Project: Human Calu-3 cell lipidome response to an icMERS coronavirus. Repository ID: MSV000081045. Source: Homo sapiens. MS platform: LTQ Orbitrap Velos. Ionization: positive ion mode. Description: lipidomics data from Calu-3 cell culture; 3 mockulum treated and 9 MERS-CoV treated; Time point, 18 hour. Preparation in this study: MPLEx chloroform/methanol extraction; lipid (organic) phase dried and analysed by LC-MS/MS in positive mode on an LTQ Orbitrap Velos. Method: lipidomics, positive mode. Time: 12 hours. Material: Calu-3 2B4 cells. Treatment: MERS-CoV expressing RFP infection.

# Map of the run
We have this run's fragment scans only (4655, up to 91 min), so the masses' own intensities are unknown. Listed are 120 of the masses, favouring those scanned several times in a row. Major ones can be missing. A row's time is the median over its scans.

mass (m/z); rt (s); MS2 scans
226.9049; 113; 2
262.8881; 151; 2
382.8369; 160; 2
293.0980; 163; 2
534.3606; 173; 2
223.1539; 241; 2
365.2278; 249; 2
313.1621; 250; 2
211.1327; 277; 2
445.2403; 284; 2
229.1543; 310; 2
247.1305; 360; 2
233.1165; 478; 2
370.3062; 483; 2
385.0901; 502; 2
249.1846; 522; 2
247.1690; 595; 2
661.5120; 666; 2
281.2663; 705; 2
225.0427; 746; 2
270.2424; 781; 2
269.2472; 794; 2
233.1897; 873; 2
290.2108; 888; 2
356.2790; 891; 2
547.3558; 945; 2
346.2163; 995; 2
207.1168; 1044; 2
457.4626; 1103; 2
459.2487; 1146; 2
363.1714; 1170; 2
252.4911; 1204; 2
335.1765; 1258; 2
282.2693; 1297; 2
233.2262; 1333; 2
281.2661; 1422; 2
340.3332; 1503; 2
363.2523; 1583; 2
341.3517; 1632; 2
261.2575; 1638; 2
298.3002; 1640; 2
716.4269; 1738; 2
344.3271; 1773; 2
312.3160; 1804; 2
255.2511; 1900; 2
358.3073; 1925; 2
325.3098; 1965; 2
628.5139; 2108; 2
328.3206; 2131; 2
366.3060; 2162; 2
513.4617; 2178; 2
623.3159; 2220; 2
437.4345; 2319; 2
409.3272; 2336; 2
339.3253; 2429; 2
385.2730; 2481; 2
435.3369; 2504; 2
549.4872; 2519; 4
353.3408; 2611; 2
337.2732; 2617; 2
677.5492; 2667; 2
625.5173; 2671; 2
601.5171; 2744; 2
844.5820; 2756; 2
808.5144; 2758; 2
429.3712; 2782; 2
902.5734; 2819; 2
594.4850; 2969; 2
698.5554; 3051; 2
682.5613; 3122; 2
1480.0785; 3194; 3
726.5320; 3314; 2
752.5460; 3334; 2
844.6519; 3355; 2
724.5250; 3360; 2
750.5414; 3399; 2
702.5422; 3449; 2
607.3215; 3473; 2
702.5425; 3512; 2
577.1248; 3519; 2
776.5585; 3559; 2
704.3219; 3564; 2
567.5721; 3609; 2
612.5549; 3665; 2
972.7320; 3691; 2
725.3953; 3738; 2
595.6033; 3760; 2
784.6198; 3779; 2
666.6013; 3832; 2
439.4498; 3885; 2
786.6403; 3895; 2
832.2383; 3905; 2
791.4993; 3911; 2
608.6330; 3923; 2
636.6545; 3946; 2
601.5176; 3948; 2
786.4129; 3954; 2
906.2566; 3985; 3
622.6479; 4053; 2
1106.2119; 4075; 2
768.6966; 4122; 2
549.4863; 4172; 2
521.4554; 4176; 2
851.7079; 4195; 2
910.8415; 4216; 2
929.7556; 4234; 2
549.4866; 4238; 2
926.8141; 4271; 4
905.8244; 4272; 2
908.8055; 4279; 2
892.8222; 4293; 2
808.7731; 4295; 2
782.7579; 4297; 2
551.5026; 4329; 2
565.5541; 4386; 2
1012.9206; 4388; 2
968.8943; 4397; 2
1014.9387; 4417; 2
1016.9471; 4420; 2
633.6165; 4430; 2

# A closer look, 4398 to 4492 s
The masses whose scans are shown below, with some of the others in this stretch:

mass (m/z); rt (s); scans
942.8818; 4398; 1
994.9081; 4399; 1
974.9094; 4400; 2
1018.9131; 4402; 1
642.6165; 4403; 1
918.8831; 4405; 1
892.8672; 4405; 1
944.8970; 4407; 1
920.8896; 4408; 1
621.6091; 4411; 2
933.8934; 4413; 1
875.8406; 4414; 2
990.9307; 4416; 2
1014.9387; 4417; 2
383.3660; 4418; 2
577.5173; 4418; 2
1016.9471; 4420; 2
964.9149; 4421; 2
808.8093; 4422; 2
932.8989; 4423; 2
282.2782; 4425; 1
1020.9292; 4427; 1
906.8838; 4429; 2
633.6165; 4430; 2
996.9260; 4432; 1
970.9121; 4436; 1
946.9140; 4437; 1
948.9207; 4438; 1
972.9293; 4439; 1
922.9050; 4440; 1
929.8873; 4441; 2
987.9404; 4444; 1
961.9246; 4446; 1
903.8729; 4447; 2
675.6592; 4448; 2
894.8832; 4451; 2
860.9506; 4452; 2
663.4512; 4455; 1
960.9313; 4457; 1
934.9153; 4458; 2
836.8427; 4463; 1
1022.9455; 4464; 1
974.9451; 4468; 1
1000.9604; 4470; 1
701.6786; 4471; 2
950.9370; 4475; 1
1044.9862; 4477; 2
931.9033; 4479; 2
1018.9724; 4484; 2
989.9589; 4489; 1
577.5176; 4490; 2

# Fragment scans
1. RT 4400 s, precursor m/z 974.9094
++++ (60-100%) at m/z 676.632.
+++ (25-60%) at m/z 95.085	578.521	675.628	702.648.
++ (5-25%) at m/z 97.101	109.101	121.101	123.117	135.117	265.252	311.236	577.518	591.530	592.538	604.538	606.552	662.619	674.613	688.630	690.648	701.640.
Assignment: triacylglycerol; TG 59:2; C62H116O6; [M+NH4]+.
Peak formulas, by exact mass: m/z 95.085 C7H11+; m/z 97.101 C7H13+; m/z 109.101 C8H13+; m/z 121.101 C9H13+; m/z 123.117 C9H15+; m/z 135.117 C10H15+; m/z 265.252 C18H33O+; m/z 311.236 C22H31O+; m/z 577.518 C37H69O4+; m/z 675.628 C44H83O4+

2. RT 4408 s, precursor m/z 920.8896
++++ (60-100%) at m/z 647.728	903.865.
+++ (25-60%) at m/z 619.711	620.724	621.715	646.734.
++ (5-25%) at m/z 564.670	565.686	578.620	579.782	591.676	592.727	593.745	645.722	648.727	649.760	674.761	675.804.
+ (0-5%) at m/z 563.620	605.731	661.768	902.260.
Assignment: Best ion formula, uncertain: C59H116NO5+. The selected precursor is its M+2 isotope peak.

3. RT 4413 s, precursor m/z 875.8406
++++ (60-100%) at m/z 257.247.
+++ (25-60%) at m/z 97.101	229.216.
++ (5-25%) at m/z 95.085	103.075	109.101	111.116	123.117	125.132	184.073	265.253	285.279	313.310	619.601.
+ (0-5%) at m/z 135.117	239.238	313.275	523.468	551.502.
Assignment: Likely formula C57H110O5 ([M+H]+, ion C57H111O5+). Likely class: Glycerolipids.
Peak formulas, by exact mass: m/z 95.085 C7H11+; m/z 97.101 C7H13+; m/z 103.075 C5H11O2+; m/z 109.101 C8H13+; m/z 111.116 C8H15+; m/z 123.117 C9H15+; m/z 125.132 C9H17+; m/z 229.216 C14H29O2+; m/z 239.238 C16H31O+; m/z 257.247 C16H33O2+; m/z 265.253 C18H33O+; m/z 285.279 C18H37O2+; m/z 313.310 C20H41O2+; m/z 551.502 C35H67O4+; m/z 619.601 C41H79O3+

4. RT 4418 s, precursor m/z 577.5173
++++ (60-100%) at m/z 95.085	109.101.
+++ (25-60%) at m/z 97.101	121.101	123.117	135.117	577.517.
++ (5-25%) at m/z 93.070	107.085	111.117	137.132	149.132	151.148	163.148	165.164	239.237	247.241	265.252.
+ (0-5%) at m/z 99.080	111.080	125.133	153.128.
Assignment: The ion is C37H69O4+. Likely class: Glycerolipids.
Peak formulas, by exact mass: m/z 93.070 C7H9+; m/z 95.085 C7H11+; m/z 97.101 C7H13+; m/z 107.085 C8H11+; m/z 109.101 C8H13+; m/z 111.080 C7H11O+; m/z 111.117 C8H15+; m/z 121.101 C9H13+; m/z 123.117 C9H15+; m/z 135.117 C10H15+; m/z 137.132 C10H17+; m/z 149.132 C11H17+; m/z 151.148 C11H19+; m/z 163.148 C12H19+; m/z 165.164 C12H21+; m/z 239.237 C16H31O+; m/z 247.241 C18H31+; m/z 265.252 C18H33O+; m/z 577.517 C37H69O4+ precursor

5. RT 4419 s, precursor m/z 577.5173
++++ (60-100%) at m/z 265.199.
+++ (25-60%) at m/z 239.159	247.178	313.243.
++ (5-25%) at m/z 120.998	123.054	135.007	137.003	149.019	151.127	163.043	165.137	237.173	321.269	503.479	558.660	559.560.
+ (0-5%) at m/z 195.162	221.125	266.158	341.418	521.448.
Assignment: Best ion formula, uncertain: C37H69O4+. A better scan would help confirm this. Much of the strong signal is not assigned to this ion.

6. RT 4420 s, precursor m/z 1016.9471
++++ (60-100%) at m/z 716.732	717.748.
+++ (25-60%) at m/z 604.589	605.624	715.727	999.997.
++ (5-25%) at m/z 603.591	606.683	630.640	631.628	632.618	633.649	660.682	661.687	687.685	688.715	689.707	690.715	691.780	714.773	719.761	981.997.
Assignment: The ion is C65H124NO6+. The selected precursor is its M+2 isotope peak.

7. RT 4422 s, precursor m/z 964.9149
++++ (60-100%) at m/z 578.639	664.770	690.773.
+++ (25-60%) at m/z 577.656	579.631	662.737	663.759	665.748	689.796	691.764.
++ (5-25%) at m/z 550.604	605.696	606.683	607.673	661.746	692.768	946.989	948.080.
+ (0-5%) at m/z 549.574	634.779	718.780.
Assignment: Best ion formula, uncertain: C61H120NO6+. The selected precursor is its M+2 isotope peak.

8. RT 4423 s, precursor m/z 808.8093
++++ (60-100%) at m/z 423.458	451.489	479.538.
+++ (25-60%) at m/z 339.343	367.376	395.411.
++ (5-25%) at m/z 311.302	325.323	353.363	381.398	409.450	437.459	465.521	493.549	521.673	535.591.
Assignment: Best ion formula, uncertain: C52H106NO4+. A better scan would help confirm this.

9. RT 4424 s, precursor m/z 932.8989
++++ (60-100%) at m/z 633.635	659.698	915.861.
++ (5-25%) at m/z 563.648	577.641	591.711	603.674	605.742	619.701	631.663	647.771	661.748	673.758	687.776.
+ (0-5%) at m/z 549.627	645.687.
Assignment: Best ion formula, uncertain: C60H118NO5+. A better scan would help confirm this.

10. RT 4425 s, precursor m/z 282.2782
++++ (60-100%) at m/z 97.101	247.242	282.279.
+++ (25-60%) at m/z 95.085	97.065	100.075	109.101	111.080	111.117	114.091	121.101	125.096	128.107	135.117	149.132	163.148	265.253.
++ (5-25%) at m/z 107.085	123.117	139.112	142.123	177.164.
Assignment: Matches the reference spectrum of FA 18:1 amide: C18H35NO, ion [M+H]+. (fatty acid amide).
Peak formulas, by exact mass: m/z 95.085 C7H11+; m/z 97.065 C6H9O+; m/z 97.101 C7H13+; m/z 100.075 C5H10NO+; m/z 107.085 C8H11+; m/z 109.101 C8H13+; m/z 111.080 C7H11O+; m/z 111.117 C8H15+; m/z 114.091 C6H12NO+; m/z 121.101 C9H13+; m/z 123.117 C9H15+; m/z 125.096 C8H13O+; m/z 128.107 C7H14NO+; m/z 135.117 C10H15+; m/z 139.112 C9H15O+; m/z 142.123 C8H16NO+; m/z 149.132 C11H17+; m/z 247.242 C18H31+; m/z 265.253 C18H33O+; m/z 282.279 C18H36NO+ precursor

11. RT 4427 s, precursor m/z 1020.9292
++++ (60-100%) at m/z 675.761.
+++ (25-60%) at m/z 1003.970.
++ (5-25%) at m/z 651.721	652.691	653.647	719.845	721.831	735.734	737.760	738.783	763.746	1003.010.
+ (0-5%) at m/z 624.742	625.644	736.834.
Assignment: Best ion formula, uncertain: C67H122NO5+.
Peak formulas, by exact mass: m/z 653.647 C45H83NO+•; m/z 738.783 C52H100N+

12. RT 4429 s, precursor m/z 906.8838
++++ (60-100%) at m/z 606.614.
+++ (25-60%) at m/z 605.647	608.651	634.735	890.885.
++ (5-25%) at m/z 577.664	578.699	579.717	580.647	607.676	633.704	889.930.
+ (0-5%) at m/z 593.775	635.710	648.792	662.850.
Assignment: Best ion formula, uncertain: C58H116NO5+. A better scan would help confirm this.

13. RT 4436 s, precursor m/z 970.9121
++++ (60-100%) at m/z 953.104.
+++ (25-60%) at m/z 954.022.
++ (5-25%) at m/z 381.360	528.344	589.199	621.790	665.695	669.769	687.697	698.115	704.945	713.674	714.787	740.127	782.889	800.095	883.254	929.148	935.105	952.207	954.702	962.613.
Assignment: Best ion formula, uncertain: C63H120NO5+. A better scan would help confirm this.

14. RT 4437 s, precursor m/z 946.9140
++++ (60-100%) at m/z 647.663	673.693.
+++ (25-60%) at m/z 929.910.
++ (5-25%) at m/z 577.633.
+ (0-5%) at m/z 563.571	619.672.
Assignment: Best ion formula, uncertain: C61H120NO5+. A better scan would help confirm this.

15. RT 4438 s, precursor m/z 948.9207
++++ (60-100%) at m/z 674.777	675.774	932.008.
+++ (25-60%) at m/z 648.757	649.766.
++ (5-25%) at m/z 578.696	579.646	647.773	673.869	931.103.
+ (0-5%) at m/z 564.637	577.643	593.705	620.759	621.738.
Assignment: Best ion formula, uncertain: C61H120NO5+. The selected precursor is its M+2 isotope peak.

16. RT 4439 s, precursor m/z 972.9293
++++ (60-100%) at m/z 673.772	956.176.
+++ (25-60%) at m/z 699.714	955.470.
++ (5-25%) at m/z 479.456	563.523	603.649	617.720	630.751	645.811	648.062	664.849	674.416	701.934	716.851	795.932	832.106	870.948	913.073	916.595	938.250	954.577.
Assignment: Best ion formula, uncertain: C63H122NO5+. A better scan would help confirm this.

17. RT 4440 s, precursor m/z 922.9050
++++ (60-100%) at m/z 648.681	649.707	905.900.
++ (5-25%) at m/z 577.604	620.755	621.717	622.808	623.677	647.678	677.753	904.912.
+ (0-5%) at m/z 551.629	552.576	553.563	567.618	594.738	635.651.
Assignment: Best ion formula, uncertain: C59H118NO5+. The selected precursor is its M+2 isotope peak.

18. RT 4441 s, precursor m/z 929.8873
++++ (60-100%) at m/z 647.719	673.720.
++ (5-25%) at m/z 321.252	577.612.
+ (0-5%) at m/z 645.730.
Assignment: Best ion formula, uncertain: C61H117O5+. Another ion of the same compound would help confirm this.
Peak formulas, by exact mass: m/z 673.720 C47H93O+

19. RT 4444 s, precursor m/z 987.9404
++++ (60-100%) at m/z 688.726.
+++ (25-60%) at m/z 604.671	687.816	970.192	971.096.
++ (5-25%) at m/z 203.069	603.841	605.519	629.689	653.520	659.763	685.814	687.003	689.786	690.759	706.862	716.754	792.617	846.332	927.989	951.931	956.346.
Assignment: Best ion formula, uncertain: C63H123N2O5+. Another ion of the same compound would help confirm this.

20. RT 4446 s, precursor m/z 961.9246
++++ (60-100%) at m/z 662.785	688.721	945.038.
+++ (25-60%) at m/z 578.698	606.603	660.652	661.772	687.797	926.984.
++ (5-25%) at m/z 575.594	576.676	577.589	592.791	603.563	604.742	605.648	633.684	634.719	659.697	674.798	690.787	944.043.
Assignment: Best ion formula, uncertain: C61H121N2O5+. Another ion of the same compound would help confirm this.

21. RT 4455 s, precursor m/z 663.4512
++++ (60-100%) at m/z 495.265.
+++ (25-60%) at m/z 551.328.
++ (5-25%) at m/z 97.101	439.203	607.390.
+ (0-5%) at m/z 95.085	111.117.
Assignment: Level 2: Tris(2,4-di-tert-butylphenyl)phosphate | C42H63O4P | [M+H]+ | CC(C)(C)c1ccc(OP(=O)(Oc2ccc(C(C)(C)C)cc2C(C)(C)C)Oc2ccc(C(C)(C)C)cc2C(C)(C)C)c(C(C)(C)C)c1. Compound class: Organic acids and derivatives > Organic phosphoric acids and derivatives.
Peak formulas, by exact mass: m/z 439.203 C26H32O4P+; m/z 495.265 C30H40O4P+; m/z 551.328 C34H48O4P+; m/z 607.390 C38H56O4P+

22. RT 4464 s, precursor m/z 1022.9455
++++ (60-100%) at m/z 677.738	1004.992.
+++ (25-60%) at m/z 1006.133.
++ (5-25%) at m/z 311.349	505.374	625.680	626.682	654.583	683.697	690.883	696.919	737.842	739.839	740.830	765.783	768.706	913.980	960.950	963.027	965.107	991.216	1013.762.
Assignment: Best ion formula, uncertain: C65H125NNaO5+. Another ion of the same compound would help confirm this.

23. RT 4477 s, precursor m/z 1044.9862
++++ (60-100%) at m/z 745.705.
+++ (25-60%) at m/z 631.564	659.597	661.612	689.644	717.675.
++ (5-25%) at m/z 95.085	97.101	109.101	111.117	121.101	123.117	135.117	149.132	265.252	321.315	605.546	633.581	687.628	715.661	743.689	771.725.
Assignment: Best ion formula, uncertain: C67H130NO6+.
Peak formulas, by exact mass: m/z 95.085 C7H11+; m/z 97.101 C7H13+; m/z 109.101 C8H13+; m/z 111.117 C8H15+; m/z 121.101 C9H13+; m/z 123.117 C9H15+; m/z 135.117 C10H15+; m/z 149.132 C11H17+; m/z 265.252 C18H33O+; m/z 321.315 C22H41O+; m/z 631.564 C41H75O4+; m/z 633.581 C41H77O4+; m/z 659.597 C43H79O4+; m/z 661.612 C43H81O4+; m/z 687.628 C45H83O4+; m/z 689.644 C45H85O4+; m/z 715.661 C47H87O4+; m/z 717.675 C47H89O4+; m/z 743.689 C49H91O4+; m/z 745.705 C49H93O4+; m/z 771.725 C51H95O4+

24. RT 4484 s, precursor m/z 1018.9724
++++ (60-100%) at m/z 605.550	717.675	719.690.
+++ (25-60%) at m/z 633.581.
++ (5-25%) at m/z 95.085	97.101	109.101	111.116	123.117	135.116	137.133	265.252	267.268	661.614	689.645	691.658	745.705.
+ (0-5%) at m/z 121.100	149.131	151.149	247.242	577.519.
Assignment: [M+NH4]+ of TG 62:1, C65H124O6 (rule-based lipid annotation).
Peak formulas, by exact mass: m/z 95.085 C7H11+; m/z 97.101 C7H13+; m/z 109.101 C8H13+; m/z 111.116 C8H15+; m/z 121.100 C9H13+; m/z 123.117 C9H15+; m/z 135.116 C10H15+; m/z 137.133 C10H17+; m/z 265.252 C18H33O+; m/z 267.268 C18H35O+; m/z 605.550 C39H73O4+; m/z 633.581 C41H77O4+; m/z 661.614 C43H81O4+; m/z 689.645 C45H85O4+; m/z 691.658 C45H87O4+; m/z 717.675 C47H89O4+; m/z 719.690 C47H91O4+; m/z 745.705 C49H93O4+

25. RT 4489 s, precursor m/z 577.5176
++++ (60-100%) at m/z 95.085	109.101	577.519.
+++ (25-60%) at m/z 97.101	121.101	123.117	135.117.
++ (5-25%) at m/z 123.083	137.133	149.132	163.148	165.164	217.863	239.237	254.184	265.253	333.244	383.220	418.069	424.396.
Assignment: The ion is C37H69O4+. Likely class: Glycerolipids.
Peak formulas, by exact mass: m/z 95.085 C7H11+; m/z 97.101 C7H13+; m/z 109.101 C8H13+; m/z 121.101 C9H13+; m/z 123.117 C9H15+; m/z 135.117 C10H15+; m/z 137.133 C10H17+; m/z 149.132 C11H17+; m/z 163.148 C12H19+; m/z 165.164 C12H21+; m/z 239.237 C16H31O+; m/z 265.253 C18H33O+; m/z 577.519 C37H69O4+ precursor

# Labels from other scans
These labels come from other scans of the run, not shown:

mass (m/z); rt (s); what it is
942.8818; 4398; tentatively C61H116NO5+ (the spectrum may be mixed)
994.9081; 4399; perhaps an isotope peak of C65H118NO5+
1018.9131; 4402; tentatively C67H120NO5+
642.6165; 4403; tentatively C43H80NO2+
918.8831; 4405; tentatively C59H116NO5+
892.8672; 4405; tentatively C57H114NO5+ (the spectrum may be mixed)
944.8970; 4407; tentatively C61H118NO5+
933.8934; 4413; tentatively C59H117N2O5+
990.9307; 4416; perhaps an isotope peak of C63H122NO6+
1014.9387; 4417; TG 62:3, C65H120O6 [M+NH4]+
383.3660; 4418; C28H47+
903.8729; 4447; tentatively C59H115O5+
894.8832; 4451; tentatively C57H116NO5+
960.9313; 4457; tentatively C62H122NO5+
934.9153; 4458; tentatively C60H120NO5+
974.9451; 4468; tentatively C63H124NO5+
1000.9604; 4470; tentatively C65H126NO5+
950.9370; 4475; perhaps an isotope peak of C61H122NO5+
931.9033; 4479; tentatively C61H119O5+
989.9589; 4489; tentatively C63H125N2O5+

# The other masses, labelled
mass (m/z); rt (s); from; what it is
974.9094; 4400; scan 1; TG 59:2, C62H116O6 [M+NH4]+
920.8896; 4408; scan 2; perhaps an isotope peak of C59H116NO5+
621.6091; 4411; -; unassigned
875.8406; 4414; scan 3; probably C57H110O5 [M+H]+
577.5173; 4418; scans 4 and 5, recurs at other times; C37H69O4+ (perhaps background, or a peak's tail)
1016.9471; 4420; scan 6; perhaps an isotope peak of C65H124NO6+
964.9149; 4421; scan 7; perhaps an isotope peak of C61H120NO6+
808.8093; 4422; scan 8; tentatively C52H106NO4+
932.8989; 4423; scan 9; tentatively C60H118NO5+
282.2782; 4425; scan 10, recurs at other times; putatively FA 18:1 amide, C18H35NO [M+H]+, usually a lab contaminant (perhaps background, or a peak's tail)
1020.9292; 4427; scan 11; tentatively C67H122NO5+
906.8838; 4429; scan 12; tentatively C58H116NO5+
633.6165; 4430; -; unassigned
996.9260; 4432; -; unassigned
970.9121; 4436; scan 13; tentatively C63H120NO5+
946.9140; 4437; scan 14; tentatively C61H120NO5+
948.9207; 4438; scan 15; perhaps an isotope peak of C61H120NO5+
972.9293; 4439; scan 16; tentatively C63H122NO5+
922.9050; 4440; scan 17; perhaps an isotope peak of C59H118NO5+
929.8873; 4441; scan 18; tentatively C61H117O5+
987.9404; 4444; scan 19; tentatively C63H123N2O5+
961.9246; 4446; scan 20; tentatively C61H121N2O5+
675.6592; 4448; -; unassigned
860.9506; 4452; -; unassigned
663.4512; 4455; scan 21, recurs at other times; putatively Tris(2,4-di-tert-butylphenyl)phosphate, C42H63O4P [M+H]+, usually a lab contaminant (perhaps background, or a peak's tail)
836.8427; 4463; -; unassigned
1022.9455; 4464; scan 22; tentatively C65H125NNaO5+
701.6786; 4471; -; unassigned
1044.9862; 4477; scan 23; tentatively C67H130NO6+
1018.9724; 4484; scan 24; TG 62:1, C65H124O6 [M+NH4]+
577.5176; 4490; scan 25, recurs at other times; C37H69O4+ (perhaps background, or a peak's tail)